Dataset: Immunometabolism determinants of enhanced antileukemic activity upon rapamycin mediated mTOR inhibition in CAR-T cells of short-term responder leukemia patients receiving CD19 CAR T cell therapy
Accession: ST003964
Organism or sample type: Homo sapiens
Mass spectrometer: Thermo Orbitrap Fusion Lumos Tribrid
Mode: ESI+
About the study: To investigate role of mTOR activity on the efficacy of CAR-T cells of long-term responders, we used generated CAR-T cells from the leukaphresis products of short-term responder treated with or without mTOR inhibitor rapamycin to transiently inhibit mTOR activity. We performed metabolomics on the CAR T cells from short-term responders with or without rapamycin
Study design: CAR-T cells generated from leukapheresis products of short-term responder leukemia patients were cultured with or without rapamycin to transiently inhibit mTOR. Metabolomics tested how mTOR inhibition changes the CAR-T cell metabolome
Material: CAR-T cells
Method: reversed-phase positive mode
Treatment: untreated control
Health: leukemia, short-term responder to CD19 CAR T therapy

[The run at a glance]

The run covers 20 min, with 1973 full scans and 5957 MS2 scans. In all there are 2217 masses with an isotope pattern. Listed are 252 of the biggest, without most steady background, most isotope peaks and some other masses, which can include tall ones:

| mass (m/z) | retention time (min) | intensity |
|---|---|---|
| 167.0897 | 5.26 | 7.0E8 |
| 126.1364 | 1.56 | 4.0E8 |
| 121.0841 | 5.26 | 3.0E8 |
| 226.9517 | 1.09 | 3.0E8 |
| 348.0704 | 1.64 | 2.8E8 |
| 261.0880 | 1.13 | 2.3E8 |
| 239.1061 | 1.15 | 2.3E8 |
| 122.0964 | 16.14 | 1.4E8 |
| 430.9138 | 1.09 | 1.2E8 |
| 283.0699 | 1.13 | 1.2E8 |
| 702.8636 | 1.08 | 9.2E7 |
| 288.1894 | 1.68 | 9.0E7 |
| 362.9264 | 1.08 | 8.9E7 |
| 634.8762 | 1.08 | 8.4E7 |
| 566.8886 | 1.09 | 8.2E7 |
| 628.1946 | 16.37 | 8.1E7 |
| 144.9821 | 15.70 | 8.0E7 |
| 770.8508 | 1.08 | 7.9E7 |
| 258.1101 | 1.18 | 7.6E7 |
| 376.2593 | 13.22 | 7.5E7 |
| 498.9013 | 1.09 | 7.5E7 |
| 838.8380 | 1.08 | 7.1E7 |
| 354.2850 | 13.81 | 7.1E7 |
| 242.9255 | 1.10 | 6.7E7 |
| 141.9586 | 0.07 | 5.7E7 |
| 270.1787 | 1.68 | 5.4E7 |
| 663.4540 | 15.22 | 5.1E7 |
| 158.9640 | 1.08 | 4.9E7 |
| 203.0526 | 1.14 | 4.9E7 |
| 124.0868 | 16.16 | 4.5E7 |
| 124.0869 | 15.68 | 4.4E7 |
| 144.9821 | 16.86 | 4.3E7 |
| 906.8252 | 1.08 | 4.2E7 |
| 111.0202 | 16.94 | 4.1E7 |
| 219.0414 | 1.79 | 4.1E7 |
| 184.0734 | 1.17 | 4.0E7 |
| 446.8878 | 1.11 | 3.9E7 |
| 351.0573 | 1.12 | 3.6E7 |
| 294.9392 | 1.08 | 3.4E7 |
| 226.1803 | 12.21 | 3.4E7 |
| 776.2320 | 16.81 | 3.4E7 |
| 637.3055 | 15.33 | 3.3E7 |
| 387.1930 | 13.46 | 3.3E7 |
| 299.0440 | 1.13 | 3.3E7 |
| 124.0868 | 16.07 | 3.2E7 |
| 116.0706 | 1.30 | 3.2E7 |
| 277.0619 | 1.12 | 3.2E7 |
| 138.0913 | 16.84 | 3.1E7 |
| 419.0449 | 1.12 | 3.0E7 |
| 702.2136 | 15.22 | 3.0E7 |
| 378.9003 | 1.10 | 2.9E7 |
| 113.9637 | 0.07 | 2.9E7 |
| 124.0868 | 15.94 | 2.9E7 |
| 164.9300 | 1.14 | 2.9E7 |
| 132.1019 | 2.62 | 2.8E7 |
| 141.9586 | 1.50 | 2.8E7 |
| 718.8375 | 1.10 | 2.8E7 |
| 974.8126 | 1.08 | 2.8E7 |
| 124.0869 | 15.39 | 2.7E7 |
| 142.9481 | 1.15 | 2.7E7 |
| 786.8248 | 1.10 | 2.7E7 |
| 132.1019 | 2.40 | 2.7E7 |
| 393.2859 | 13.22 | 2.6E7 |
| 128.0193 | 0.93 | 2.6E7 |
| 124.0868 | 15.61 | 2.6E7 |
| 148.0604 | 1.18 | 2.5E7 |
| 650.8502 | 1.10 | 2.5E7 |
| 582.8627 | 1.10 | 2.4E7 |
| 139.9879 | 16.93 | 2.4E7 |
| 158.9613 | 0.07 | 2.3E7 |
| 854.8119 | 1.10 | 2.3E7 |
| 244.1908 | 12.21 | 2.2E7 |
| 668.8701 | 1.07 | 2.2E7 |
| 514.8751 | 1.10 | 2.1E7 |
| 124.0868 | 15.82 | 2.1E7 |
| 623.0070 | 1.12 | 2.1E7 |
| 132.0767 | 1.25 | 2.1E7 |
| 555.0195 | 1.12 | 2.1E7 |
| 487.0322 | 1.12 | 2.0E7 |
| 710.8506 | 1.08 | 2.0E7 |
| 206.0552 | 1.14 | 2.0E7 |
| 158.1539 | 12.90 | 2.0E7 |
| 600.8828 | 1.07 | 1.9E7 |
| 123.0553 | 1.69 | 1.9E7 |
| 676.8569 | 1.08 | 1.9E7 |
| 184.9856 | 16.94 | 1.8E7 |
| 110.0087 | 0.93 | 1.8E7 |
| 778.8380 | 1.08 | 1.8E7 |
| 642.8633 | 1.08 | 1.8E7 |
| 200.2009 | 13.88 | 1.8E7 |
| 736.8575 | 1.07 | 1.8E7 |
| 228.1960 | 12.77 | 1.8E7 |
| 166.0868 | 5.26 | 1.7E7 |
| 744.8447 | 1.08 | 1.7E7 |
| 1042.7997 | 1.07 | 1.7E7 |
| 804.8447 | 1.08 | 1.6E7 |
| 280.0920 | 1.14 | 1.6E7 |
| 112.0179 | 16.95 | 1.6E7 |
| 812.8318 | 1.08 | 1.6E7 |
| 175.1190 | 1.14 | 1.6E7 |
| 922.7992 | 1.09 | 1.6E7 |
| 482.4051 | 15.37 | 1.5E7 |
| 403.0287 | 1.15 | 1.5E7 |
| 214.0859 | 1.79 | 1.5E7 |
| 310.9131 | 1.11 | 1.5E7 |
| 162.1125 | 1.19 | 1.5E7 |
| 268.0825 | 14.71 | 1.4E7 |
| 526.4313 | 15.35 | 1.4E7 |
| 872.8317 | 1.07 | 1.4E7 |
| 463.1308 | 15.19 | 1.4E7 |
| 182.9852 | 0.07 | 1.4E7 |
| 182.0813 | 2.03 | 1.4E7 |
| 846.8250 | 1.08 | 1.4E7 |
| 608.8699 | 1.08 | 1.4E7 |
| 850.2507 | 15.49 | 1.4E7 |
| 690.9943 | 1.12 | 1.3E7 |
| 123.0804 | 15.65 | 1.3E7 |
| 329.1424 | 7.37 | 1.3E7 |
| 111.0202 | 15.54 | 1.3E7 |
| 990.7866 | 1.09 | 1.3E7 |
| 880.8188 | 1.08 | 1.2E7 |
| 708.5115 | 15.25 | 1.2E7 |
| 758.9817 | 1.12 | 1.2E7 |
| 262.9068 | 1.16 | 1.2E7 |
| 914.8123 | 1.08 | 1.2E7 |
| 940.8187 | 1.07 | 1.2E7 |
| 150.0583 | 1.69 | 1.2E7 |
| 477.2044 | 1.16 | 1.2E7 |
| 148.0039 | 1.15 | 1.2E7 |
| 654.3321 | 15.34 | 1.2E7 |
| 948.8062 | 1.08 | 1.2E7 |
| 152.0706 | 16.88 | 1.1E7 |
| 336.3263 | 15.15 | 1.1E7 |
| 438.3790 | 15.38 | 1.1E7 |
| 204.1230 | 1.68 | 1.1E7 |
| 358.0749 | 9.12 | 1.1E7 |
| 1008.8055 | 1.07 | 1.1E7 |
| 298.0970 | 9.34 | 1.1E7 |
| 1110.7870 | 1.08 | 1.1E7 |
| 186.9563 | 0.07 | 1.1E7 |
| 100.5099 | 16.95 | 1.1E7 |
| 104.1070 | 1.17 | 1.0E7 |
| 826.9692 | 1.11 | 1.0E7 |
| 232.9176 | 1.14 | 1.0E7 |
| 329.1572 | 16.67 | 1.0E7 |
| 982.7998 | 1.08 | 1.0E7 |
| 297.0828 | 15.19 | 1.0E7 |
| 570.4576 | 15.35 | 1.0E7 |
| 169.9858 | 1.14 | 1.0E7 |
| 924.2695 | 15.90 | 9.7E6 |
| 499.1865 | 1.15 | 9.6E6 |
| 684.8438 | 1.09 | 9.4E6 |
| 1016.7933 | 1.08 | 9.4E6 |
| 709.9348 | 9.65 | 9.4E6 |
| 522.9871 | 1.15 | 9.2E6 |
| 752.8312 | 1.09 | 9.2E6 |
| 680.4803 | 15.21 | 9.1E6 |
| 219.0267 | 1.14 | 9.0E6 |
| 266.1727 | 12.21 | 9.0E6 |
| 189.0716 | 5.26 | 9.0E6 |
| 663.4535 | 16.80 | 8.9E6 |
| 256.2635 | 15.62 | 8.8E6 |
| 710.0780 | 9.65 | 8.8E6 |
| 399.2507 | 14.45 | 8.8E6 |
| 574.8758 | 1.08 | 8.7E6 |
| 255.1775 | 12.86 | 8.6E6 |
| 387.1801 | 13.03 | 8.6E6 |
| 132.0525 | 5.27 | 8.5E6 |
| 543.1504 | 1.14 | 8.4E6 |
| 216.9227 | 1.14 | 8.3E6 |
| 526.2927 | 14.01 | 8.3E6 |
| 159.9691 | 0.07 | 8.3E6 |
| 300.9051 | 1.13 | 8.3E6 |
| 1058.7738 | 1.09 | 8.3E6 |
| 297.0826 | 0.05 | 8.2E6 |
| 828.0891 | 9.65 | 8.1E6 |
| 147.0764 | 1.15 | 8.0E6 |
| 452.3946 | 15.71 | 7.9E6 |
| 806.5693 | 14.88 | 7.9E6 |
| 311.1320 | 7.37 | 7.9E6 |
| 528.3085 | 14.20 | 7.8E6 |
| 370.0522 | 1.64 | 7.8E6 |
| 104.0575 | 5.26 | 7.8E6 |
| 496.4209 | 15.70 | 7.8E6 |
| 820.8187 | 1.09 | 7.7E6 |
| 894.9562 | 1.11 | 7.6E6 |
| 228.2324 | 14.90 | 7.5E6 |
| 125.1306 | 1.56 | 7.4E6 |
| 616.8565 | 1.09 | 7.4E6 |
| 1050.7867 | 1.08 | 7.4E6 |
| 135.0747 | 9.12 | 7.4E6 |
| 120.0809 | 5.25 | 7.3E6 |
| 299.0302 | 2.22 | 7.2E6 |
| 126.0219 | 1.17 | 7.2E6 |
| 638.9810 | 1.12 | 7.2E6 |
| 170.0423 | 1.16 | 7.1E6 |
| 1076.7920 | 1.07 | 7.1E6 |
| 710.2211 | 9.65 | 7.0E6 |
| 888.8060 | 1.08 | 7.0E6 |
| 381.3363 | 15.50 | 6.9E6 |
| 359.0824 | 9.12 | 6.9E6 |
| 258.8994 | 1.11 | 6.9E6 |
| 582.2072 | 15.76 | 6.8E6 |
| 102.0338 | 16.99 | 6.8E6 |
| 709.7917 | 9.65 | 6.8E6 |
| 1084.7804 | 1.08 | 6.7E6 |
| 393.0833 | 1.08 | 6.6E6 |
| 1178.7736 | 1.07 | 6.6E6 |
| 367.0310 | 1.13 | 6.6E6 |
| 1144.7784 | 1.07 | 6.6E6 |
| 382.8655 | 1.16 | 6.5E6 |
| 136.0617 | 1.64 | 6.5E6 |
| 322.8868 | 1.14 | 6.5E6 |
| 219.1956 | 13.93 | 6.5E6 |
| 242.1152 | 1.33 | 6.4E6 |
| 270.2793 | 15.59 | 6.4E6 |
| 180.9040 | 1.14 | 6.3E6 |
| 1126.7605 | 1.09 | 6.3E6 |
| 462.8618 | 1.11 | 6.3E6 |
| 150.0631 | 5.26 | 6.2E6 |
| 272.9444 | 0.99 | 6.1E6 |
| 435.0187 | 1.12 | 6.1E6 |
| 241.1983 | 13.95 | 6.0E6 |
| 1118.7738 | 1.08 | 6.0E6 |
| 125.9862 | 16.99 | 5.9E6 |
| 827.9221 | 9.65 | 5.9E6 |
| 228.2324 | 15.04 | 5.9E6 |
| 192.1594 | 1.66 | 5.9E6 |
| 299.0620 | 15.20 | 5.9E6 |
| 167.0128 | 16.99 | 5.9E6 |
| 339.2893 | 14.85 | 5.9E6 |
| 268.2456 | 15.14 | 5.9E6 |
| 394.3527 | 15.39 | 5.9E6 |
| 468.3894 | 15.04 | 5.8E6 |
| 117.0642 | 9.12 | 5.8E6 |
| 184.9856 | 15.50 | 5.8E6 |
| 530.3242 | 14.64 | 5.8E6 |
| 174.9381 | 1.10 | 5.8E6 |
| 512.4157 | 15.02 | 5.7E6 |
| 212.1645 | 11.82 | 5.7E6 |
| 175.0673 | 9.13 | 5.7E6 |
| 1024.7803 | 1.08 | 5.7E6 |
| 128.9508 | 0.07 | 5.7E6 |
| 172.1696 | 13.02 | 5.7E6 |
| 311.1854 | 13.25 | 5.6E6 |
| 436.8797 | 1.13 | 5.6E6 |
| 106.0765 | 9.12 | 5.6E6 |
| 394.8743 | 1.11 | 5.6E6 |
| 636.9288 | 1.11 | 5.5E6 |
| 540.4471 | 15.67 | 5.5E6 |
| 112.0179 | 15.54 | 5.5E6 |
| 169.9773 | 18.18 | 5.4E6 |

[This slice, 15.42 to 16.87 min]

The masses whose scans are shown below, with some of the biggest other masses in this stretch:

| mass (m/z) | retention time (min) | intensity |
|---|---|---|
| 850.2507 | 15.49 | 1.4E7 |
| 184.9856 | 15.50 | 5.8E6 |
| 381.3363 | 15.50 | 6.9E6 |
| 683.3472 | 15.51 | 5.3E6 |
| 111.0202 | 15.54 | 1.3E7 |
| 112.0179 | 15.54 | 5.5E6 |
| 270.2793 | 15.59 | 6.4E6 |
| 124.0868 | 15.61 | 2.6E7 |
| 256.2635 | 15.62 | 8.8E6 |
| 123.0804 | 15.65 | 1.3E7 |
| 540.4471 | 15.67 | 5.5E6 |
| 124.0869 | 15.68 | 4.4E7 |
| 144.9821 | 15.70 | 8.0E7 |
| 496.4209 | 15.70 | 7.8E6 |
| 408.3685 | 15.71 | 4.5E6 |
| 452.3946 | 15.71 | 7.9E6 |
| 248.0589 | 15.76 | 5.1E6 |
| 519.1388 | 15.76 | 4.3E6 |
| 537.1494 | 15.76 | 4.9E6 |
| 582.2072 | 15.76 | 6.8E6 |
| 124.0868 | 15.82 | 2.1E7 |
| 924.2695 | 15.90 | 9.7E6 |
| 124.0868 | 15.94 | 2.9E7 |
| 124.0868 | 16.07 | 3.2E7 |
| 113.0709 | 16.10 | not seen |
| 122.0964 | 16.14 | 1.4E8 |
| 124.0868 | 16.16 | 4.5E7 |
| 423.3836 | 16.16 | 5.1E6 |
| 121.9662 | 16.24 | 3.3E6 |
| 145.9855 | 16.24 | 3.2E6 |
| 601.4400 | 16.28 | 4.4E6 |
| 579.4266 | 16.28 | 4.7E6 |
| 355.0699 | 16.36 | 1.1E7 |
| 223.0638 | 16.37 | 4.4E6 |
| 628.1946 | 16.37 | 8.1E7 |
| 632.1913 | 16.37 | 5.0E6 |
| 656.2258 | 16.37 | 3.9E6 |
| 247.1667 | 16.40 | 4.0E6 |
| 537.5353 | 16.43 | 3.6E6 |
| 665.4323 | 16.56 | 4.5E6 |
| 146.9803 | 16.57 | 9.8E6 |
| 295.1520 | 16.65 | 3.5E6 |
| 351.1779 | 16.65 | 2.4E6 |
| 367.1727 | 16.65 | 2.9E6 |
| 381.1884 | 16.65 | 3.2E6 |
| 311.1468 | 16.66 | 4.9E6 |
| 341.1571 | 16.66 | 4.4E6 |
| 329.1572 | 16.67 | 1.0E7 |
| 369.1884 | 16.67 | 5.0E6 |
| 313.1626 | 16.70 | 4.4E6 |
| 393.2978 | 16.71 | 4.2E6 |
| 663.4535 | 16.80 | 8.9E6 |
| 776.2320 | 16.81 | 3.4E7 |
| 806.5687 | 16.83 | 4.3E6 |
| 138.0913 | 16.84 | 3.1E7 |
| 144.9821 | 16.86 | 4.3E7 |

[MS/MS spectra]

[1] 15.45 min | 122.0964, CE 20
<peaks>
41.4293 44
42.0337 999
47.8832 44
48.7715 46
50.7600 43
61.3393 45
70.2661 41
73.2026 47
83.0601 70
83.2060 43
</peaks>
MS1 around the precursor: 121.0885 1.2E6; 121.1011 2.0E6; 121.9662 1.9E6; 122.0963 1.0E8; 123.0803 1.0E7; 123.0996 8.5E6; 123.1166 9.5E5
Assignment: C8H12N+; most likely C8H11N as [M+H]+. No structure assigned. Estimated probability 0.90.
Structure candidates for C8H11N [M+H]+, most likely first: 2,4,6-Trimethylpyridine, Cc1cc(C)nc(C)c1 (0.11); something else (0.89)
Peak assignments: 42.0337 C2H4N+

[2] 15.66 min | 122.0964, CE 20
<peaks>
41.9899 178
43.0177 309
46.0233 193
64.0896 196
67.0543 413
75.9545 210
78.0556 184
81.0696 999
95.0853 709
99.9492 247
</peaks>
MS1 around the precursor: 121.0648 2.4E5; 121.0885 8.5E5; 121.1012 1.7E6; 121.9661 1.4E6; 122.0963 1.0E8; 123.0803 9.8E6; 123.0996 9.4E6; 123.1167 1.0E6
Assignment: Ion formula C8H12N+; adduct and structure open. Estimated probability 0.98. Likely class: Pyridines and derivatives. This scan alone may not settle the call.
Peak assignments: 67.0543 C5H7+; 81.0696 C6H9+; 95.0853 C7H11+

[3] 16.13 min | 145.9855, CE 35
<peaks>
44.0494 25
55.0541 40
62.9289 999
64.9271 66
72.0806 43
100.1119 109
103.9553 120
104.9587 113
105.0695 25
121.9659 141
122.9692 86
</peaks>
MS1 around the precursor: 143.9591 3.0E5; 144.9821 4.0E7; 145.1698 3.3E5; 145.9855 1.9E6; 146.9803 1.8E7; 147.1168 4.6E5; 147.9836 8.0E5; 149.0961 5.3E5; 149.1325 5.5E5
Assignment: Likely inorganic or metal-containing ion. Estimated probability 0.80.

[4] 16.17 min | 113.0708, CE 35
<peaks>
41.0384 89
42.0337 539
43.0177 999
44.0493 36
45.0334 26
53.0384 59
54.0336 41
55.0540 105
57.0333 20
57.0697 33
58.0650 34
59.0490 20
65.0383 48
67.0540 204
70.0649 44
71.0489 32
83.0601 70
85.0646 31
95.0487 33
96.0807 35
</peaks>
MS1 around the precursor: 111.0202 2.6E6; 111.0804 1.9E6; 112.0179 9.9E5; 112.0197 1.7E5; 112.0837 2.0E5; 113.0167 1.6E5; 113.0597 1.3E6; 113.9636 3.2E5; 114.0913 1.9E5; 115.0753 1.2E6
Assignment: C5H9N2O+; most likely C5H8N2O as [M+H]+. No structure assigned. Estimated probability 0.89.
Peak assignments: 41.0384 C3H5+; 42.0337 C2H4N+; 43.0177 C2H3O+; 53.0384 C4H5+; 54.0336 C3H4N+; 55.0540 C4H7+; 70.0649 C4H8N+; 83.0601 C4H7N2+

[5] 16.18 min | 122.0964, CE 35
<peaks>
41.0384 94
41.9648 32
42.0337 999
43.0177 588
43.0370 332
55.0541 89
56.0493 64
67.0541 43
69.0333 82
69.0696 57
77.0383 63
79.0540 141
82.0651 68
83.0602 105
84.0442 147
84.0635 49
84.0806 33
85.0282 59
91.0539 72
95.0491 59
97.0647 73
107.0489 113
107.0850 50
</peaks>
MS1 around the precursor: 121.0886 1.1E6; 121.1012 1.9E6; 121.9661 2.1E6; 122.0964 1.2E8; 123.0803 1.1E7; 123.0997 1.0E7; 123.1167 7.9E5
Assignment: Ion formula probably C8H12N+. This scan alone may not settle the call. Some main peaks are unassigned, so the spectrum may be mixed.

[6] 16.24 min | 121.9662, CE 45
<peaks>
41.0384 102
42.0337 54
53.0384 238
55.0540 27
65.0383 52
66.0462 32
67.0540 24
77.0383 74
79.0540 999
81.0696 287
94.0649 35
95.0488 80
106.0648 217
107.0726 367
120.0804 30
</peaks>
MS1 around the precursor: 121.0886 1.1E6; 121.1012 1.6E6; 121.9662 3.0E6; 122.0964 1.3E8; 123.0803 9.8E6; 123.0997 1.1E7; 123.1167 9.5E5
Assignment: Not annotated. The spectrum may be mixed.

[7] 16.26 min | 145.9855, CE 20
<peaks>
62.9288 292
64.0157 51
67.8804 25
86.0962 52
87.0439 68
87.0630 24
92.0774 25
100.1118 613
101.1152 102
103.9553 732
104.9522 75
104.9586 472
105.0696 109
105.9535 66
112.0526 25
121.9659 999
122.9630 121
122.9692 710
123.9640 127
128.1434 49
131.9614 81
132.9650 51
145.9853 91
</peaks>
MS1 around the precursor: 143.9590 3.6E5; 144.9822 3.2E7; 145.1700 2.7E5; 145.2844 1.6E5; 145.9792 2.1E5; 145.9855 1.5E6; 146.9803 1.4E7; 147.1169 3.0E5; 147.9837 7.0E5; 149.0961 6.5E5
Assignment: Not annotated.

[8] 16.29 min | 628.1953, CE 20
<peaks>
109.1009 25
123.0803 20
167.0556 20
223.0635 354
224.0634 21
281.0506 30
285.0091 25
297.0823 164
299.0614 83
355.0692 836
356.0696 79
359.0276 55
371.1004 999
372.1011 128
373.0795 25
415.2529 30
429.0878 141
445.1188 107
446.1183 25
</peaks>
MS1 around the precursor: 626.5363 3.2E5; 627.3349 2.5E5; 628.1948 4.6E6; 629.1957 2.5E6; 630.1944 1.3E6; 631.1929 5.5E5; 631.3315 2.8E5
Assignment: Likely siloxane background ion. Estimated probability 0.95.

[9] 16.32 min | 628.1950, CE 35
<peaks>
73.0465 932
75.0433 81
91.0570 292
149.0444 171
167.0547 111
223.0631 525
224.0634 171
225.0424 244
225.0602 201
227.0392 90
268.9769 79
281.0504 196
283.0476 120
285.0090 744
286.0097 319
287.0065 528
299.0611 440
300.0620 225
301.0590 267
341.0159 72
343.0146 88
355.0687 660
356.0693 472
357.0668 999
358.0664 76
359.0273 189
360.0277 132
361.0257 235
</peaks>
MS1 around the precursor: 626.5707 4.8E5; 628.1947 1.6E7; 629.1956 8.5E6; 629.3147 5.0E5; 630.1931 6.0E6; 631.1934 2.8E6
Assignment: Fragments with one fitting formula: 149.0444 C5H9O5+.

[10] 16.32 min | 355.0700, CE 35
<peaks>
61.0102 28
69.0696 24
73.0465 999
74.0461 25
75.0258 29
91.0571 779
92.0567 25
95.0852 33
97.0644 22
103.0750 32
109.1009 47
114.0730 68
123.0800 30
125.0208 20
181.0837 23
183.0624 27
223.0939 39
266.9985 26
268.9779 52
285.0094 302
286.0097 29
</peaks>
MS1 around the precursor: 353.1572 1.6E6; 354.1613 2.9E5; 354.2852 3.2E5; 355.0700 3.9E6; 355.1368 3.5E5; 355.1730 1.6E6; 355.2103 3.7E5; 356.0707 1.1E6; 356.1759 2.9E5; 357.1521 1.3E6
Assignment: Likely siloxane background ion. Estimated probability 0.95.

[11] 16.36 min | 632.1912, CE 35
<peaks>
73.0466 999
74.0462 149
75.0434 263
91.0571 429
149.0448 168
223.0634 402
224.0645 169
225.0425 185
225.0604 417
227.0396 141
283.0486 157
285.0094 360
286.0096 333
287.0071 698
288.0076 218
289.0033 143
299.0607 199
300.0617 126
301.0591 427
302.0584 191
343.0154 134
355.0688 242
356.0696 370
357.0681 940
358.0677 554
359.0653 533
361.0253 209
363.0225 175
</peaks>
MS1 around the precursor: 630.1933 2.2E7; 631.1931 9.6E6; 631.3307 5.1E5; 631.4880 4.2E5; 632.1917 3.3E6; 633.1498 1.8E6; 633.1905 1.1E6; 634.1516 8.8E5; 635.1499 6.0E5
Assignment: Fragments with one fitting formula: 75.0434 C3H7O2+.

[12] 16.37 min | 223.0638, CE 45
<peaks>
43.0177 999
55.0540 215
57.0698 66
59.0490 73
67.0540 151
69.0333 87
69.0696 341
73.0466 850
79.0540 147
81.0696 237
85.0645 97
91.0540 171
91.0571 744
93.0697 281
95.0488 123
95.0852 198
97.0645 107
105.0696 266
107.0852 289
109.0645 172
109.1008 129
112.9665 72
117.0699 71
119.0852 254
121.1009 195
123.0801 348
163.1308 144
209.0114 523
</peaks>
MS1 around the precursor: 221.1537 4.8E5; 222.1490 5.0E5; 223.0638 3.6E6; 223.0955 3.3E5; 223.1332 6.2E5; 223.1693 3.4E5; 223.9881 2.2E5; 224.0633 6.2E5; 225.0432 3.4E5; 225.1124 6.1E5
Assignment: Fragments with one fitting formula: 119.0852 C9H11+, 117.0699 C9H9+, 109.0645 C7H9O+, 107.0852 C8H11+, 105.0696 C8H9+, 97.0645 C6H9O+, 95.0852 C7H11+, 95.0488 C6H7O+, 93.0697 C7H9+, 91.0540 C7H7+, 85.0645 C5H9O+, 81.0696 C6H9+, 79.0540 C6H7+, 69.0696 C5H9+, 69.0333 C4H5O+, 67.0540 C5H7+, 59.0490 C3H7O+, 57.0698 C4H9+, 55.0540 C4H7+, 43.0177 C2H3O+. Commonly read as 91.0540 (benzyl or tropylium), though other structures fit.

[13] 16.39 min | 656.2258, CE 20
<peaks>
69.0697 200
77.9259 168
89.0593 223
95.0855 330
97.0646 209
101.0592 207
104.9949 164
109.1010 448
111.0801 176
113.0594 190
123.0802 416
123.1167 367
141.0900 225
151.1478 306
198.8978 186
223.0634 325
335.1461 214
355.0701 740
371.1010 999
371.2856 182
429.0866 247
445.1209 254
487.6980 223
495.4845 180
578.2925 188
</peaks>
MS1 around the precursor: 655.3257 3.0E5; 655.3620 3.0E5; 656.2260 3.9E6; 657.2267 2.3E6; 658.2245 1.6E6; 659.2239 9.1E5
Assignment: Fragments with one fitting formula: 151.1478 C11H19+, 123.1167 C9H15+, 123.0802 C8H11O+, 113.0594 C6H9O2+, 111.0801 C7H11O+, 109.1010 C8H13+, 101.0592 C5H9O2+, 97.0646 C6H9O+, 95.0855 C7H11+, 89.0593 C4H9O2+, 69.0697 C5H9+. Commonly read as 89.0593 (polyethylene glycol unit), though other structures fit.

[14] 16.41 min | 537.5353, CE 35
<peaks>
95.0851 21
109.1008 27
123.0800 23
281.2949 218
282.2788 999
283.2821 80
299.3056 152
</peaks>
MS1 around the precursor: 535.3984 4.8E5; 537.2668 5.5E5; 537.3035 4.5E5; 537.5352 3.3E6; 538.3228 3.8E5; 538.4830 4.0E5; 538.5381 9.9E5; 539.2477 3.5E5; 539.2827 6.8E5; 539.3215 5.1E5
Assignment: Tentatively N-[2-(hexadecanoylamino)ethyl]hexadecanamide, CCCCCCCCCCCCCCCC(=O)NCCNC(=O)CCCCCCCCCCCCCCC or a related isomer (C34H68N2O2, [M+H]+). Estimated probability 0.68. Likely class: Fatty Acyls.
Peak assignments: 281.2949 C18H37N2+; 282.2788 C18H36NO+; 299.3056 C18H39N2O+

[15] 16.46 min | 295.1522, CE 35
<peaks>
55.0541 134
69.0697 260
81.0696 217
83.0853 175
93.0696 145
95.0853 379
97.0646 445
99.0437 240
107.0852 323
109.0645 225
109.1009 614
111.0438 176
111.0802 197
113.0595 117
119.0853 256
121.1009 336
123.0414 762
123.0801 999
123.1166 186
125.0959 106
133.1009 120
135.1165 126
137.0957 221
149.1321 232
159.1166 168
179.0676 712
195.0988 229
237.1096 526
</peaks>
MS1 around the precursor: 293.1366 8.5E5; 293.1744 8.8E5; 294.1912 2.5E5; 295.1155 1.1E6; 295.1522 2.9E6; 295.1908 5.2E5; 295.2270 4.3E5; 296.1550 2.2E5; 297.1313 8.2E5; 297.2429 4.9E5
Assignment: C14H24NaO5+; most likely C14H24O5 as [M+Na]+. No structure assigned. This scan alone may not settle the call. Estimated probability 0.71.
Peak assignments: 55.0541 C4H7+; 69.0697 C5H9+; 81.0696 C6H9+; 83.0853 C6H11+; 93.0696 C7H9+; 95.0853 C7H11+; 97.0646 C6H9O+; 99.0437 C5H7O2+; 107.0852 C8H11+; 109.0645 C7H9O+; 109.1009 C8H13+; 111.0438 C6H7O2+; 111.0802 C7H11O+; 113.0595 C6H9O2+; 119.0853 C9H11+; 121.1009 C9H13+; 123.0414 C5H8NaO2+; 123.0801 C8H11O+; 123.1166 C9H15+; 125.0959 C8H13O+; 133.1009 C10H13+; 135.1165 C10H15+; 137.0957 C9H13O+; 149.1321 C11H17+; 159.1166 C12H15+; 179.0676 C8H12NaO3+; 195.0988 C9H16NaO3+; 237.1096 C11H18NaO4+

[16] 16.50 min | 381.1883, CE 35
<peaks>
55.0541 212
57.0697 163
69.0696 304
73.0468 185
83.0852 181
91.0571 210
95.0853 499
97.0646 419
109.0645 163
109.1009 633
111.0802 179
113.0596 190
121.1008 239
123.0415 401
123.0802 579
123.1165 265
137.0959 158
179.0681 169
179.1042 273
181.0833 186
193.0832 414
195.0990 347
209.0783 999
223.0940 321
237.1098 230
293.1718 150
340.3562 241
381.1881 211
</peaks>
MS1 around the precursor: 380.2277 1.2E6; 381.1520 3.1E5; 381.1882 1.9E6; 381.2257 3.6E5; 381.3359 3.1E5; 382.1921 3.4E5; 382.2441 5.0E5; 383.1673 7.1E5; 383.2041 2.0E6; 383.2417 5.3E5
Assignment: C18H30NaO7+; most likely C18H30O7 as [M+Na]+. No structure assigned. Estimated probability 0.80.
Peak assignments: 55.0541 C4H7+; 57.0697 C4H9+; 69.0696 C5H9+; 83.0852 C6H11+; 95.0853 C7H11+; 97.0646 C6H9O+; 109.0645 C7H9O+; 109.1009 C8H13+; 111.0802 C7H11O+; 113.0596 C6H9O2+; 121.1008 C9H13+; 123.0415 C5H8NaO2+; 123.0802 C8H11O+; 123.1165 C9H15+; 137.0959 C9H13O+; 179.0681 C8H12NaO3+; 179.1042 C9H16NaO2+; 181.0833 C8H14NaO3+; 193.0832 C9H14NaO3+; 195.0990 C9H16NaO3+; 209.0783 C9H14NaO4+; 223.0940 C10H16NaO4+; 237.1098 C11H18NaO4+; 293.1718 C15H26NaO4+; 381.1881 C18H30NaO7+ (precursor)

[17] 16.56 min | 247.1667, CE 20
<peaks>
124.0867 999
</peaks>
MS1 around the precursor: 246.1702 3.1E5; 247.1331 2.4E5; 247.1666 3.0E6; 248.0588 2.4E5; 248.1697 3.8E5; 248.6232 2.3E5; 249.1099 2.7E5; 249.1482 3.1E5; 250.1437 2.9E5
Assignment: Ion formula probably C12H19N6+. Estimated probability 0.74.
Peak assignments: 124.0867 C6H10N3+

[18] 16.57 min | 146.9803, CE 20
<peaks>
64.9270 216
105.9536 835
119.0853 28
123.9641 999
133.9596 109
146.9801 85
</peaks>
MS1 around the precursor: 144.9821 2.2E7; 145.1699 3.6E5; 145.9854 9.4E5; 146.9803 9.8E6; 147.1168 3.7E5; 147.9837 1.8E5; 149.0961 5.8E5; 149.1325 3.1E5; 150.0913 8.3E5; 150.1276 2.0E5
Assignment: Likely inorganic or metal-containing ion. Estimated probability 0.80.

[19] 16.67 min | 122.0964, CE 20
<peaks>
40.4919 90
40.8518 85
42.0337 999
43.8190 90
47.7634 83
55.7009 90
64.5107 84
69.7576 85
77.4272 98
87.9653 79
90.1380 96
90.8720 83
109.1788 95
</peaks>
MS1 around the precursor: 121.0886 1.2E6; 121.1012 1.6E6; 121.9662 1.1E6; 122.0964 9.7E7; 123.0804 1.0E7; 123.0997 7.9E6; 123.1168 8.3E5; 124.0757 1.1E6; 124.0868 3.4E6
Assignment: C8H12N+; most likely C8H11N as [M+H]+. No structure assigned. Estimated probability 0.71.
Structure candidates for C8H11N [M+H]+, most likely first: 3,5-Xylidine, Cc1cc(C)cc(N)c1 (0.26); 2,5-Xylidine, Cc1ccc(C)c(N)c1 (0.03); something else (0.71)
Peak assignments: 42.0337 C2H4N+

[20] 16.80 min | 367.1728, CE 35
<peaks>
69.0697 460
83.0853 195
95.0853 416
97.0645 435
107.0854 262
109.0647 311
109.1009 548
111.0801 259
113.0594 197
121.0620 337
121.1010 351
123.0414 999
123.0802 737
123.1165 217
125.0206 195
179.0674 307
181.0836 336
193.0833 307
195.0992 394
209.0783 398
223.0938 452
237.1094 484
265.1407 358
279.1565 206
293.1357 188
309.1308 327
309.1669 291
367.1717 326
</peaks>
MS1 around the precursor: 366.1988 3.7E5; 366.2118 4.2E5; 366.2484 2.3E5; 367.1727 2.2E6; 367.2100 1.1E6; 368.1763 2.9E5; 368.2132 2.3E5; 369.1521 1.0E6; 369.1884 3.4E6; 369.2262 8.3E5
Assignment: Ion formula probably C17H28NaO7+. Estimated probability 0.76.
Peak assignments: 69.0697 C5H9+; 83.0853 C6H11+; 95.0853 C7H11+; 97.0645 C6H9O+; 107.0854 C8H11+; 109.0647 C7H9O+; 109.1009 C8H13+; 111.0801 C7H11O+; 113.0594 C6H9O2+; 121.0620 C6H10NaO+; 121.1010 C9H13+; 123.0414 C5H8NaO2+; 123.0802 C8H11O+; 123.1165 C9H15+; 125.0206 C4H6NaO3+; 179.0674 C8H12NaO3+; 181.0836 C8H14NaO3+; 193.0833 C9H14NaO3+; 195.0992 C9H16NaO3+; 209.0783 C9H14NaO4+; 223.0938 C10H16NaO4+; 237.1094 C11H18NaO4+; 265.1407 C13H22NaO4+; 279.1565 C14H24NaO4+; 293.1357 C14H22NaO5+; 309.1308 C14H22NaO6+; 309.1669 C15H26NaO5+; 367.1717 C17H28NaO7+ (precursor)

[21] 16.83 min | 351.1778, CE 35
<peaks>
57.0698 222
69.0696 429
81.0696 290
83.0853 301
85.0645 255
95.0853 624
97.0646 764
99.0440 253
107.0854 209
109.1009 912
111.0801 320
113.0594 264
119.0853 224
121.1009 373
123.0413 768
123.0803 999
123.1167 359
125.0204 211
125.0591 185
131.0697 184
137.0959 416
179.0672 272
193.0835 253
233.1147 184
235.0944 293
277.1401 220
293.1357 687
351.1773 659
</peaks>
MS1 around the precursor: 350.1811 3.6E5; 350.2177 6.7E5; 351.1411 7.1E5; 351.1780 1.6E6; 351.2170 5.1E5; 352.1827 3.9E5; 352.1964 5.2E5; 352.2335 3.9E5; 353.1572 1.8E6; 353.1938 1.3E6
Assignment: C17H28NaO6+; most likely C17H28O6 as [M+Na]+. No structure assigned. Estimated probability 0.74.
Peak assignments: 57.0698 C4H9+; 69.0696 C5H9+; 81.0696 C6H9+; 83.0853 C6H11+; 85.0645 C5H9O+; 95.0853 C7H11+; 97.0646 C6H9O+; 99.0440 C5H7O2+; 107.0854 C8H11+; 109.1009 C8H13+; 111.0801 C7H11O+; 113.0594 C6H9O2+; 119.0853 C9H11+; 121.1009 C9H13+; 123.0413 C5H8NaO2+; 123.0803 C8H11O+; 123.1167 C9H15+; 125.0204 C4H6NaO3+; 125.0591 C7H9O2+; 131.0697 C6H11O3+; 137.0959 C9H13O+; 179.0672 C8H12NaO3+; 193.0835 C9H14NaO3+; 233.1147 C12H18NaO3+; 235.0944 C11H16NaO4+; 277.1401 C14H22NaO4+; 293.1357 C14H22NaO5+; 351.1773 C17H28NaO6+ (precursor)

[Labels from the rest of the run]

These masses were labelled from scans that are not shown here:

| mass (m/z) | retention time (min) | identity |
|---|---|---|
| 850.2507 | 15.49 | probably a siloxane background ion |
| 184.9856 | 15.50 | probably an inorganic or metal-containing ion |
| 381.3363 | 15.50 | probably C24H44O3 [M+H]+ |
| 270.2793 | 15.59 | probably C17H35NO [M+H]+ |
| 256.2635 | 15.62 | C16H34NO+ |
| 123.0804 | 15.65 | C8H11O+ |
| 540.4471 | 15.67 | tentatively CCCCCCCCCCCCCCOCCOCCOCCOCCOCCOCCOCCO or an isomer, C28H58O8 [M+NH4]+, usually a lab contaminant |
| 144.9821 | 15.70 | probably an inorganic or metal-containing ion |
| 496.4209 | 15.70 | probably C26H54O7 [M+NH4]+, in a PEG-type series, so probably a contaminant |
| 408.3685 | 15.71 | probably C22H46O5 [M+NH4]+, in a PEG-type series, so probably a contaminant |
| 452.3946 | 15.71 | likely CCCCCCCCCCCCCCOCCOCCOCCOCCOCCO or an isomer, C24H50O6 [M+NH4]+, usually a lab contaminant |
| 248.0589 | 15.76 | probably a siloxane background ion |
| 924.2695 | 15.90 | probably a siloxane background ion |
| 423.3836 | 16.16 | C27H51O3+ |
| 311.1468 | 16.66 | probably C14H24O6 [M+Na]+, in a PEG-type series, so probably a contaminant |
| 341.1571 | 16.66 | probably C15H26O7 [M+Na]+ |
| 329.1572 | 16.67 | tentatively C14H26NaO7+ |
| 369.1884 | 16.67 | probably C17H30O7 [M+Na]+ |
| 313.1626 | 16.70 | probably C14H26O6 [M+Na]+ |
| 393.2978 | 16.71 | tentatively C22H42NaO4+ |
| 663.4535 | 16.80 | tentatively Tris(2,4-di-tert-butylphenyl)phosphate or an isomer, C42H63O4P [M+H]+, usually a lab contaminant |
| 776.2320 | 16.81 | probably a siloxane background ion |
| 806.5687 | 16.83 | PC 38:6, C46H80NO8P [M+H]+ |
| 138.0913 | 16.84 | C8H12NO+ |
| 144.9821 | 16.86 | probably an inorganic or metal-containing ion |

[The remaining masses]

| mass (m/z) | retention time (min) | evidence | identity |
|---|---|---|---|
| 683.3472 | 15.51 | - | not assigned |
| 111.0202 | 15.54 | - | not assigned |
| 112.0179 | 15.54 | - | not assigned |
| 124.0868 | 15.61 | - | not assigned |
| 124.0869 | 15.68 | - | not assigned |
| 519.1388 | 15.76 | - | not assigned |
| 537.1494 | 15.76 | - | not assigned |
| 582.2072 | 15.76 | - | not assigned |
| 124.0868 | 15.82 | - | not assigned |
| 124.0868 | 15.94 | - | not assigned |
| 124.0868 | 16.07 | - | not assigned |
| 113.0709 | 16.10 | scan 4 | probably C5H8N2O [M+H]+ (not in the survey scan, so doubtful) |
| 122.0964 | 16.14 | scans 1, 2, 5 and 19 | probably C8H11N [M+H]+ |
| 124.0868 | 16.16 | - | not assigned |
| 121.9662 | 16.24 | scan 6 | not assigned |
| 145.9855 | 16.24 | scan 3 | probably an inorganic or metal-containing ion |
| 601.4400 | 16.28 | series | probably an ethoxylated polymer, one of a series 44.026 Da apart in neutral mass |
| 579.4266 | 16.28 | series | probably an ethoxylated polymer, one of a series 44.026 Da apart in neutral mass |
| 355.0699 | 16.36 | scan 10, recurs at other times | probably a siloxane background ion (perhaps background, or a peak's tail) |
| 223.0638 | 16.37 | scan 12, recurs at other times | not assigned (perhaps background, or a peak's tail) |
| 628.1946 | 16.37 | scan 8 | probably a siloxane background ion |
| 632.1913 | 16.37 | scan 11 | not assigned |
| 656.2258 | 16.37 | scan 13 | not assigned |
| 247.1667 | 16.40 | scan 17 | tentatively C12H19N6+ |
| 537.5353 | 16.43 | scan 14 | tentatively N-[2-(hexadecanoylamino)ethyl]hexadecanamide or an isomer, C34H68N2O2 [M+H]+, usually a lab contaminant |
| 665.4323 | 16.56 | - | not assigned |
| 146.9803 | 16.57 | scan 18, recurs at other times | probably an inorganic or metal-containing ion (perhaps background, or a peak's tail) |
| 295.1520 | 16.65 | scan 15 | probably C14H24O5 [M+Na]+ |
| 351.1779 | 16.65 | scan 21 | probably C17H28O6 [M+Na]+ |
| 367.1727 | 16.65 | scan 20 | tentatively C17H28NaO7+, in a PEG-type series, so probably a contaminant |
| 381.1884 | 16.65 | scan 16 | probably C18H30O7 [M+Na]+, in a PEG-type series, so probably a contaminant |